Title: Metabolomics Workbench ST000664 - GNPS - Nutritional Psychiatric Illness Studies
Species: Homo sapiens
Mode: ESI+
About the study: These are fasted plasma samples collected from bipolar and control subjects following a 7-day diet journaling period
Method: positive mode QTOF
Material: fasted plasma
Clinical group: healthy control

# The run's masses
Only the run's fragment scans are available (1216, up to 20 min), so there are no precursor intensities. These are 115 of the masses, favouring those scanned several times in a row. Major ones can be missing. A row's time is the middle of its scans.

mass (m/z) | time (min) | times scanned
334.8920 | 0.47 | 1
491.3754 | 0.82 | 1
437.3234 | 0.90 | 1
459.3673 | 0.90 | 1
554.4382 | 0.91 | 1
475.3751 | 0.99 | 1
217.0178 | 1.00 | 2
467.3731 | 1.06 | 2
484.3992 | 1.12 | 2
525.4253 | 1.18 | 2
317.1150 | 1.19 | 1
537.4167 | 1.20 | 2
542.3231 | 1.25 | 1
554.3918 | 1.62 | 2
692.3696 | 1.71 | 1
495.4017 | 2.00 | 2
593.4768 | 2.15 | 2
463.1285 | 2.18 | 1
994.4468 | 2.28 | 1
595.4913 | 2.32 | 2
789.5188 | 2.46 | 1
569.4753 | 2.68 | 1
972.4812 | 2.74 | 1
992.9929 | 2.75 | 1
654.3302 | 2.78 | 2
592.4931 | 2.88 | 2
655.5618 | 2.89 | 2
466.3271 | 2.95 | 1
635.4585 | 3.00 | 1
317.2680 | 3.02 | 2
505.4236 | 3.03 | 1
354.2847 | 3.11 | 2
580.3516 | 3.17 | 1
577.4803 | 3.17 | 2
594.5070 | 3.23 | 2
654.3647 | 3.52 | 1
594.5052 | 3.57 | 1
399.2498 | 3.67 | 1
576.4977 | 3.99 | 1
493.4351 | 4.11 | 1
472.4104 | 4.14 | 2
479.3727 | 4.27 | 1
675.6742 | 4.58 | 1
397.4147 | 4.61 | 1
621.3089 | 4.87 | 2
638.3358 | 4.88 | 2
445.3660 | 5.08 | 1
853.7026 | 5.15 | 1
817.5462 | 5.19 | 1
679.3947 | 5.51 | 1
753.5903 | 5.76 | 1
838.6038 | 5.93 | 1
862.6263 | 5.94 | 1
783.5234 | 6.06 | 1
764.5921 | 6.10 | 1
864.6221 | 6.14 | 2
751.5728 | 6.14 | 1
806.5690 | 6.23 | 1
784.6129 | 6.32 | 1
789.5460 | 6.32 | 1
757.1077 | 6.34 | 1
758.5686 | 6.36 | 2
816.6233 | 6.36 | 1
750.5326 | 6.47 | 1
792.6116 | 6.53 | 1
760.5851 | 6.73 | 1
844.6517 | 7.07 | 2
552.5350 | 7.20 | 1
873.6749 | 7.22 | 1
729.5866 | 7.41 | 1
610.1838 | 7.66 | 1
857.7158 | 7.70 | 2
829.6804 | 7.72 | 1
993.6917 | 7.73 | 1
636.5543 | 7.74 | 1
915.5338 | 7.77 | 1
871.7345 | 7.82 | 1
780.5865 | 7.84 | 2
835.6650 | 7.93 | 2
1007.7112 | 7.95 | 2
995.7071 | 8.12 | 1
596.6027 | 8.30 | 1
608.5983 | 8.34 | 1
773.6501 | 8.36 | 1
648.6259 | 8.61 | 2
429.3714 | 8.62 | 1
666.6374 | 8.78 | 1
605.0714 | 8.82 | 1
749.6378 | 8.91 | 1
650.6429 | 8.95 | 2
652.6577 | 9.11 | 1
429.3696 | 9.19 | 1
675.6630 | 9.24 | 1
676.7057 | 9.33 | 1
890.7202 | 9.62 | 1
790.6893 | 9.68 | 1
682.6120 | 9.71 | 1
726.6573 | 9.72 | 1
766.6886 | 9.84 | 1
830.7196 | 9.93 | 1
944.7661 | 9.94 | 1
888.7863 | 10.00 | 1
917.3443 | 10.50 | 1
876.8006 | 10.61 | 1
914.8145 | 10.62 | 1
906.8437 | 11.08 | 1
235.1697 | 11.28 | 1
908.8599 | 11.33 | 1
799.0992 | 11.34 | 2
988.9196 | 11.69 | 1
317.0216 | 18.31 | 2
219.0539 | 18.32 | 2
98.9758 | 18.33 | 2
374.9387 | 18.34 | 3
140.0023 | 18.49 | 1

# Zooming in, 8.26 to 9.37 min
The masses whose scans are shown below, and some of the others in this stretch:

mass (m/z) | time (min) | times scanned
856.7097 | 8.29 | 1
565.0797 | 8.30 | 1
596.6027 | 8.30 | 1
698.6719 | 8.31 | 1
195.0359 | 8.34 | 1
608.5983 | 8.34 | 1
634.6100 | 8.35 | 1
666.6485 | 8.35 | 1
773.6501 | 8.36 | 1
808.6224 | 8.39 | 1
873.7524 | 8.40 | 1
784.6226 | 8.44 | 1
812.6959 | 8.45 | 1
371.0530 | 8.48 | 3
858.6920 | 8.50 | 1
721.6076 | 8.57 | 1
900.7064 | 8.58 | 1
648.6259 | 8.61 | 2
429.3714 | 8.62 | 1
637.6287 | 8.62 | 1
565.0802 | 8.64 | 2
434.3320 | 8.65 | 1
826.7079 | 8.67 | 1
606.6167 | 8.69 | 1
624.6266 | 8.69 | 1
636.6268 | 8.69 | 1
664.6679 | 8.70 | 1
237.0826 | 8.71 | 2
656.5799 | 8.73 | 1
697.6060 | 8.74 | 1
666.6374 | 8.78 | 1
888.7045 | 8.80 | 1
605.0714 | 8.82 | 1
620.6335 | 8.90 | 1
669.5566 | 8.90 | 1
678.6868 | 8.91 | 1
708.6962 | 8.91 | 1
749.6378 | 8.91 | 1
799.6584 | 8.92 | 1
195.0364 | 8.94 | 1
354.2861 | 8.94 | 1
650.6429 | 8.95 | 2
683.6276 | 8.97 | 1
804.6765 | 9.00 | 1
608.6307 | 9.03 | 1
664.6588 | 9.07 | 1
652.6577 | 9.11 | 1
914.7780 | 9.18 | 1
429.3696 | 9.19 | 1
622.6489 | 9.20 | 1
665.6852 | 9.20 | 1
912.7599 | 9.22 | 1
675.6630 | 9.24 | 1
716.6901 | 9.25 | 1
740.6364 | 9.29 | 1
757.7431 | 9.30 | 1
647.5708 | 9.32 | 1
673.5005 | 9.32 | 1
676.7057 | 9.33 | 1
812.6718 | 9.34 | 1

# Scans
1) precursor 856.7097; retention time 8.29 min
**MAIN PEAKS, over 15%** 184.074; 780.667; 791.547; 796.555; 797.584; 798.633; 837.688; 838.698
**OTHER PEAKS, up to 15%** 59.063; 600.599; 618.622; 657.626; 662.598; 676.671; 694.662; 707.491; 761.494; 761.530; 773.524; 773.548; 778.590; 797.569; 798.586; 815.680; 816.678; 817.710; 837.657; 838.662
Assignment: Level 3: PC O-42:2 | C50H98NO7P | [M+H]+. Sum composition; the individual chains are not resolved.
Annotated peaks: 184.074 C5H15NO4P+; 618.622 C41H80NO2+; 798.633 C46H89NO7P+ (loss of C4H10); 817.710 C48H98O7P+ (loss of C2HN)

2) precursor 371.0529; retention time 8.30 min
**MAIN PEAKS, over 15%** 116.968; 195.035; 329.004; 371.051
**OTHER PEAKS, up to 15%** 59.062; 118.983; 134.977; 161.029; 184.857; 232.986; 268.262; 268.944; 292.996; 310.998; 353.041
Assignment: Reads as metal adduct ion. (p = 0.78)

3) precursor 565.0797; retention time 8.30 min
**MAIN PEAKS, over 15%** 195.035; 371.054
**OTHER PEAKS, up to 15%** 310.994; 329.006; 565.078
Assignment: Formula candidates: C27H22N2O8PS+, score 0.09. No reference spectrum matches.

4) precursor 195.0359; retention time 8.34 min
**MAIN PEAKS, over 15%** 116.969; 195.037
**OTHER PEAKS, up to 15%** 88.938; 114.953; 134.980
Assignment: Reads as inorganic or metal-containing ion. (p = 0.80)

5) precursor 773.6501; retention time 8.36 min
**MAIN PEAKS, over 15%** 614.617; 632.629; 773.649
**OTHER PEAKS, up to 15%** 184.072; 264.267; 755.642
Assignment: Composition C44H90N2O6P+; not identified further. (p = 1.00). Class: Organic phosphoric acids and derivatives.
Annotated peaks: 264.267 C18H34N+; 755.642 C44H88N2O5P+ (loss of H2O); 773.649 C44H90N2O6P+ (precursor)

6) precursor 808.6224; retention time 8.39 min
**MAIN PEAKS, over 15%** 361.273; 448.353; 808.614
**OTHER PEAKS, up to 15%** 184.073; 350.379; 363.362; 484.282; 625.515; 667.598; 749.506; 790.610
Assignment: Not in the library, but it fragments like PE O-36:5 offset by +84.0939 = +C6H12. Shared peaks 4, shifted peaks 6. Formula C47H86NO7P, [M+H]+. The scaffold is a hypothesis.
Annotated peaks: 350.379 C24H48N+; 361.273 C23H37O3+; 363.362 C25H47O+; 448.353 C24H51NO4P+; 484.282 C25H43NO6P+; 790.610 C47H85NO6P+ (loss of H2O); 808.614 C47H87NO7P+ (precursor)

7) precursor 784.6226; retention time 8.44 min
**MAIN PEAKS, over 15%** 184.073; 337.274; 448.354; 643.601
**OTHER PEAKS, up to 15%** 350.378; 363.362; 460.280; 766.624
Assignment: Composition C45H87NO7P+; not identified further. (p = 0.97). Class: Glycerophospholipids.
Annotated peaks: 184.073 C5H15NO4P+; 337.274 C21H37O3+; 350.378 C24H48N+; 363.362 C25H47O+; 448.354 C24H51NO4P+; 460.280 C23H43NO6P+; 643.601 C43H79O3+ (loss of C2H8NO4P)

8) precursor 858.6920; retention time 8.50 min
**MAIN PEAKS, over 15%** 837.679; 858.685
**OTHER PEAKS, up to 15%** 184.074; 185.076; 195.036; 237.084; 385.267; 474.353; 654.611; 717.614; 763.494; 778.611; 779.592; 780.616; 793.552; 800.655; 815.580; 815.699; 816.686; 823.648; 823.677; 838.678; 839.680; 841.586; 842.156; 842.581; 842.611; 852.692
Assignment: PC 41:1, C49H96NO8P, [M+H]+; phosphatidylcholine by its class-specific fragments.
Annotated peaks: 184.074 C5H15NO4P+; 717.614 C42H86O6P+ (loss of C7H11NO2); 778.611 C46H85NO6P+; 800.655 C46H91NO7P+ (loss of C3H6O); 816.686 C47H95NO7P+ (loss of C2H2O); 823.677 C49H94NO6P+•

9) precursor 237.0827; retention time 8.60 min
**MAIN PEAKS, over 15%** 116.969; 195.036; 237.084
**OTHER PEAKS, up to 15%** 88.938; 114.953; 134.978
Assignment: Reads as inorganic or metal-containing ion. (p = 0.93)

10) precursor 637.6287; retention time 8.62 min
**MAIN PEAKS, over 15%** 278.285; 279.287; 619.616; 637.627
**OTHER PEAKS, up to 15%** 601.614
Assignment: Formula candidates: C45H81O+, score 0.45. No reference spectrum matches.

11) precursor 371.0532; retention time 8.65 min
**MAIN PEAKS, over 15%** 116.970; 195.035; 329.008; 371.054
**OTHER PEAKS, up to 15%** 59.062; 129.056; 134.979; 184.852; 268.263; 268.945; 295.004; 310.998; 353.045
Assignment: Reads as metal adduct ion. (p = 0.78)

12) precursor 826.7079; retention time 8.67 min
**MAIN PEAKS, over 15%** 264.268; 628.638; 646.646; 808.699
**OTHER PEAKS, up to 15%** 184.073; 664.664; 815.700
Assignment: Likely formula C49H95NO8 ([M+H]+, ion C49H96NO8+). (p = 0.98).
Annotated peaks: 264.268 C18H34N+; 628.638 C43H82NO+ (loss of C6H14O7); 646.646 C47H82+•; 664.664 C43H86NO3+ (loss of C6H10O5); 808.699 C49H94NO7+ (loss of H2O)

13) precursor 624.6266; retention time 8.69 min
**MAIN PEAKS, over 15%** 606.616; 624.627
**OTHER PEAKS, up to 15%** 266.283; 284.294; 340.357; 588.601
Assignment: [M+H]+ of Cer 40:0;O2, C40H81NO3; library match, given at the level the spectrum supports. (ceramide).
Annotated peaks: 266.283 C18H36N+; 284.294 C18H38NO+; 340.357 C22H46NO+; 606.616 C40H80NO2+ (loss of H2O); 624.627 C40H82NO3+ (precursor)

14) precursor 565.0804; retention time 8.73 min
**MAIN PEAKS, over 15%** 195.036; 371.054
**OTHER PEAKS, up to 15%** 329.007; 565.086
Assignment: Formula candidates: C27H22N2O8PS+, score 0.10. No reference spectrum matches.

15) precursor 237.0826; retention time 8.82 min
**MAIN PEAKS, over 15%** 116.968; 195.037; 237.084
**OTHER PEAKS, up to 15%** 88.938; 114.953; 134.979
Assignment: Reads as inorganic or metal-containing ion. (p = 0.93)

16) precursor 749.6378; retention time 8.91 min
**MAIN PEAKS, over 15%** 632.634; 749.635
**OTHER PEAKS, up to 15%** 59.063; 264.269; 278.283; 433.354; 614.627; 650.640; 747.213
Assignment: Tentative composition C45H85N2O6+. Another ion of the same compound would help confirm this. (p = 0.58).
Annotated peaks: 264.269 C18H34N+; 278.283 C19H36N+; 433.354 C24H49O6+; 614.627 C42H80NO+ (loss of C3H5NO5); 632.634 C42H82NO2+ (loss of C3H3NO4); 749.635 C45H85N2O6+ (precursor)

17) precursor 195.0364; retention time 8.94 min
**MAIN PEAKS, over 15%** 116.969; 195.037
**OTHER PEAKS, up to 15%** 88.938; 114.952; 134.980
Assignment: Reads as inorganic or metal-containing ion. (p = 0.80)

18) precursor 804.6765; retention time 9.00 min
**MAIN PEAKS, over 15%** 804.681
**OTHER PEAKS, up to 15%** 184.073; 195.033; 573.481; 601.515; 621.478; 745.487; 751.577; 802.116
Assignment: Likely formula C46H94NO7P ([M+H]+, ion C46H95NO7P+). (p = 0.78).
Annotated peaks: 184.073 C5H15NO4P+; 804.681 C46H95NO7P+ (precursor)

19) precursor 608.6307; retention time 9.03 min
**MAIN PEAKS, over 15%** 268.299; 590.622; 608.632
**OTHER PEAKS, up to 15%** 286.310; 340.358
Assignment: Likely formula C40H81NO2 ([M+H]+, ion C40H82NO2+). (p = 1.00). Class: Fatty Acyls.
Annotated peaks: 268.299 C18H38N+; 286.310 C18H40NO+; 340.358 C22H46NO+; 590.622 C40H80NO+ (loss of H2O); 608.632 C40H82NO2+ (precursor)

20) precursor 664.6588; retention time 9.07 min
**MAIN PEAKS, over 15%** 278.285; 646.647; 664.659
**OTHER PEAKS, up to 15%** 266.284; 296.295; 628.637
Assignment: Composition C43H86NO3+; not identified further. (p = 1.00). Class: Sphingolipids.
Annotated peaks: 266.284 C18H36N+; 278.285 C19H36N+; 296.295 C19H38NO+; 628.637 C43H82NO+ (loss of 2 H2O); 646.647 C43H84NO2+ (loss of H2O); 664.659 C43H86NO3+ (precursor)

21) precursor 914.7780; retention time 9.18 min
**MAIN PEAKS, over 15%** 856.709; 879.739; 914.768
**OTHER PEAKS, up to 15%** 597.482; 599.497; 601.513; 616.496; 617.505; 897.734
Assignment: Composition C57H104NO7+; not identified further. (p = 0.98).
Annotated peaks: 616.496 C38H66NO5+; 856.709 C53H94NO7+ (loss of C4H10); 879.739 C57H99O6+ (loss of H2O + NH3)

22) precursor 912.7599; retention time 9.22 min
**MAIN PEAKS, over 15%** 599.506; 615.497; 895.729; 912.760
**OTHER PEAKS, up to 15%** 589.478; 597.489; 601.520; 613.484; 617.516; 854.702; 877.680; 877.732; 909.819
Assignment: Composition C57H102NO7+; not identified further. (p = 1.00).
Annotated peaks: 597.489 C39H65O4+; 599.506 C39H67O4+; 601.520 C39H69O4+; 613.484 C39H65O5+; 615.497 C39H67O5+; 617.516 C39H69O5+; 877.732 C57H97O6+ (loss of H2O + NH3); 912.760 C57H102NO7+ (precursor)

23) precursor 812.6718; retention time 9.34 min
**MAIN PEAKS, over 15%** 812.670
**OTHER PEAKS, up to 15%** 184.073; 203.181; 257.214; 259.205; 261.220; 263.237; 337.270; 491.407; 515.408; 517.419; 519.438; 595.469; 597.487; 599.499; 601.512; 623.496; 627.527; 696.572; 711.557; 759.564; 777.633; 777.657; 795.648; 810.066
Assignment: The ion is best explained as C51H90NO6+.
Annotated peaks: 203.181 C15H23+; 259.205 C18H27O+; 261.220 C18H29O+; 263.237 C18H31O+; 491.407 C31H55O4+; 515.408 C33H55O4+; 519.438 C33H59O4+; 595.469 C39H63O4+; 597.487 C39H65O4+; 601.512 C38H67NO4+•; 623.496 C40H65NO4+•; 627.527 C40H69NO4+•; 696.572 C48H74NO2+; 711.557 C45H75O6+ (loss of C6H15N); 795.648 C51H87O6+ (loss of NH3); 812.670 C51H90NO6+ (precursor)

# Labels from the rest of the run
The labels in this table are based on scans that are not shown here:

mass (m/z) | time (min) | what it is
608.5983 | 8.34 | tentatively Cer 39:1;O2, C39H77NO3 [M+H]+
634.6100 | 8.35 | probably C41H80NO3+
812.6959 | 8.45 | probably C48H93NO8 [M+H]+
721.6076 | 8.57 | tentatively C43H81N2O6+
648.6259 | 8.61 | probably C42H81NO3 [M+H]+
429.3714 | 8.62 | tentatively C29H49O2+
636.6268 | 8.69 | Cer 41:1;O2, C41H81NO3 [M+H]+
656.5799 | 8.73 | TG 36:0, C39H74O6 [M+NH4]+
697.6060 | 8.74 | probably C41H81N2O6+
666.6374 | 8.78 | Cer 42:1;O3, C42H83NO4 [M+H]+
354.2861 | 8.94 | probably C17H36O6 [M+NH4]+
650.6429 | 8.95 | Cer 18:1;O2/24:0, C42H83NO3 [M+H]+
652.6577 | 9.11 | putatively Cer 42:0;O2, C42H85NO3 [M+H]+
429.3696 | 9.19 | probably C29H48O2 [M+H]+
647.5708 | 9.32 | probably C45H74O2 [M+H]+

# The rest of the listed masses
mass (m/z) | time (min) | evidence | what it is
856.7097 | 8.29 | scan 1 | PC O-42:2, C50H98NO7P [M+H]+
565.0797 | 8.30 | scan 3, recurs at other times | unassigned (perhaps background, or a peak's tail)
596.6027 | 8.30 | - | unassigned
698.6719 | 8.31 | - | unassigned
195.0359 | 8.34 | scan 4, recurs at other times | probably an inorganic or metal-containing ion (perhaps background, or a peak's tail)
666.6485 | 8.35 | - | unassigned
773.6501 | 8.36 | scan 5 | C44H90N2O6P+
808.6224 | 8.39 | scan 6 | probably C47H86NO7P [M+H]+
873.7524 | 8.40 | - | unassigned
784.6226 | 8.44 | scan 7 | C45H87NO7P+
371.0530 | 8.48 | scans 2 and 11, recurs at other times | probably a metal adduct ion (perhaps background, or a peak's tail)
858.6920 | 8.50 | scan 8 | PC 41:1, C49H96NO8P [M+H]+
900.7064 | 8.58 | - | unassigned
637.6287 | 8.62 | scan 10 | unassigned
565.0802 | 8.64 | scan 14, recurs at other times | unassigned (perhaps background, or a peak's tail)
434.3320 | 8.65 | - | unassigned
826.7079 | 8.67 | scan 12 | probably C49H95NO8 [M+H]+
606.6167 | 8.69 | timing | probably [M+H-H2O]+ of the molecule that gives 624.6266 (putatively Cer 40:0;O2)
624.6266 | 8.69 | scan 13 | putatively Cer 40:0;O2, C40H81NO3 [M+H]+
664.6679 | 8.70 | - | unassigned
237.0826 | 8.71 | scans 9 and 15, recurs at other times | probably an inorganic or metal-containing ion (perhaps background, or a peak's tail)
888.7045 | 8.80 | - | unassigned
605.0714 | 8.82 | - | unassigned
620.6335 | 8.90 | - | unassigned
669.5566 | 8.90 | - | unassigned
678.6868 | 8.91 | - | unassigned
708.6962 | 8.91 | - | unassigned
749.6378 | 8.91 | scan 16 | tentatively C45H85N2O6+
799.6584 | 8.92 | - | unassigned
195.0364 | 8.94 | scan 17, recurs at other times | probably an inorganic or metal-containing ion (perhaps background, or a peak's tail)
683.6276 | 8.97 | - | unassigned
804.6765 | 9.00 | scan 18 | probably C46H94NO7P [M+H]+
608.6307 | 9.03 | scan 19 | probably C40H81NO2 [M+H]+
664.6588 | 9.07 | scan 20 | C43H86NO3+
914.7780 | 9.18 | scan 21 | C57H104NO7+
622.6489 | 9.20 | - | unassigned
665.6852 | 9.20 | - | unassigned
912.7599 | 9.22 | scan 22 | C57H102NO7+
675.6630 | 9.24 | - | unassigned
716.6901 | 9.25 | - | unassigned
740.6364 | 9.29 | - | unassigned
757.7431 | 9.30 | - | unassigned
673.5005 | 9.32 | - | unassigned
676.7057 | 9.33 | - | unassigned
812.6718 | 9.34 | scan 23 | C51H90NO6+

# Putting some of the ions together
- At 8.69 min, 2 masses probably come from one molecule, putatively Cer 40:0;O2 (C40H81NO3): 624.6266 [M+H]+ and 606.6167 [M+H-H2O]+.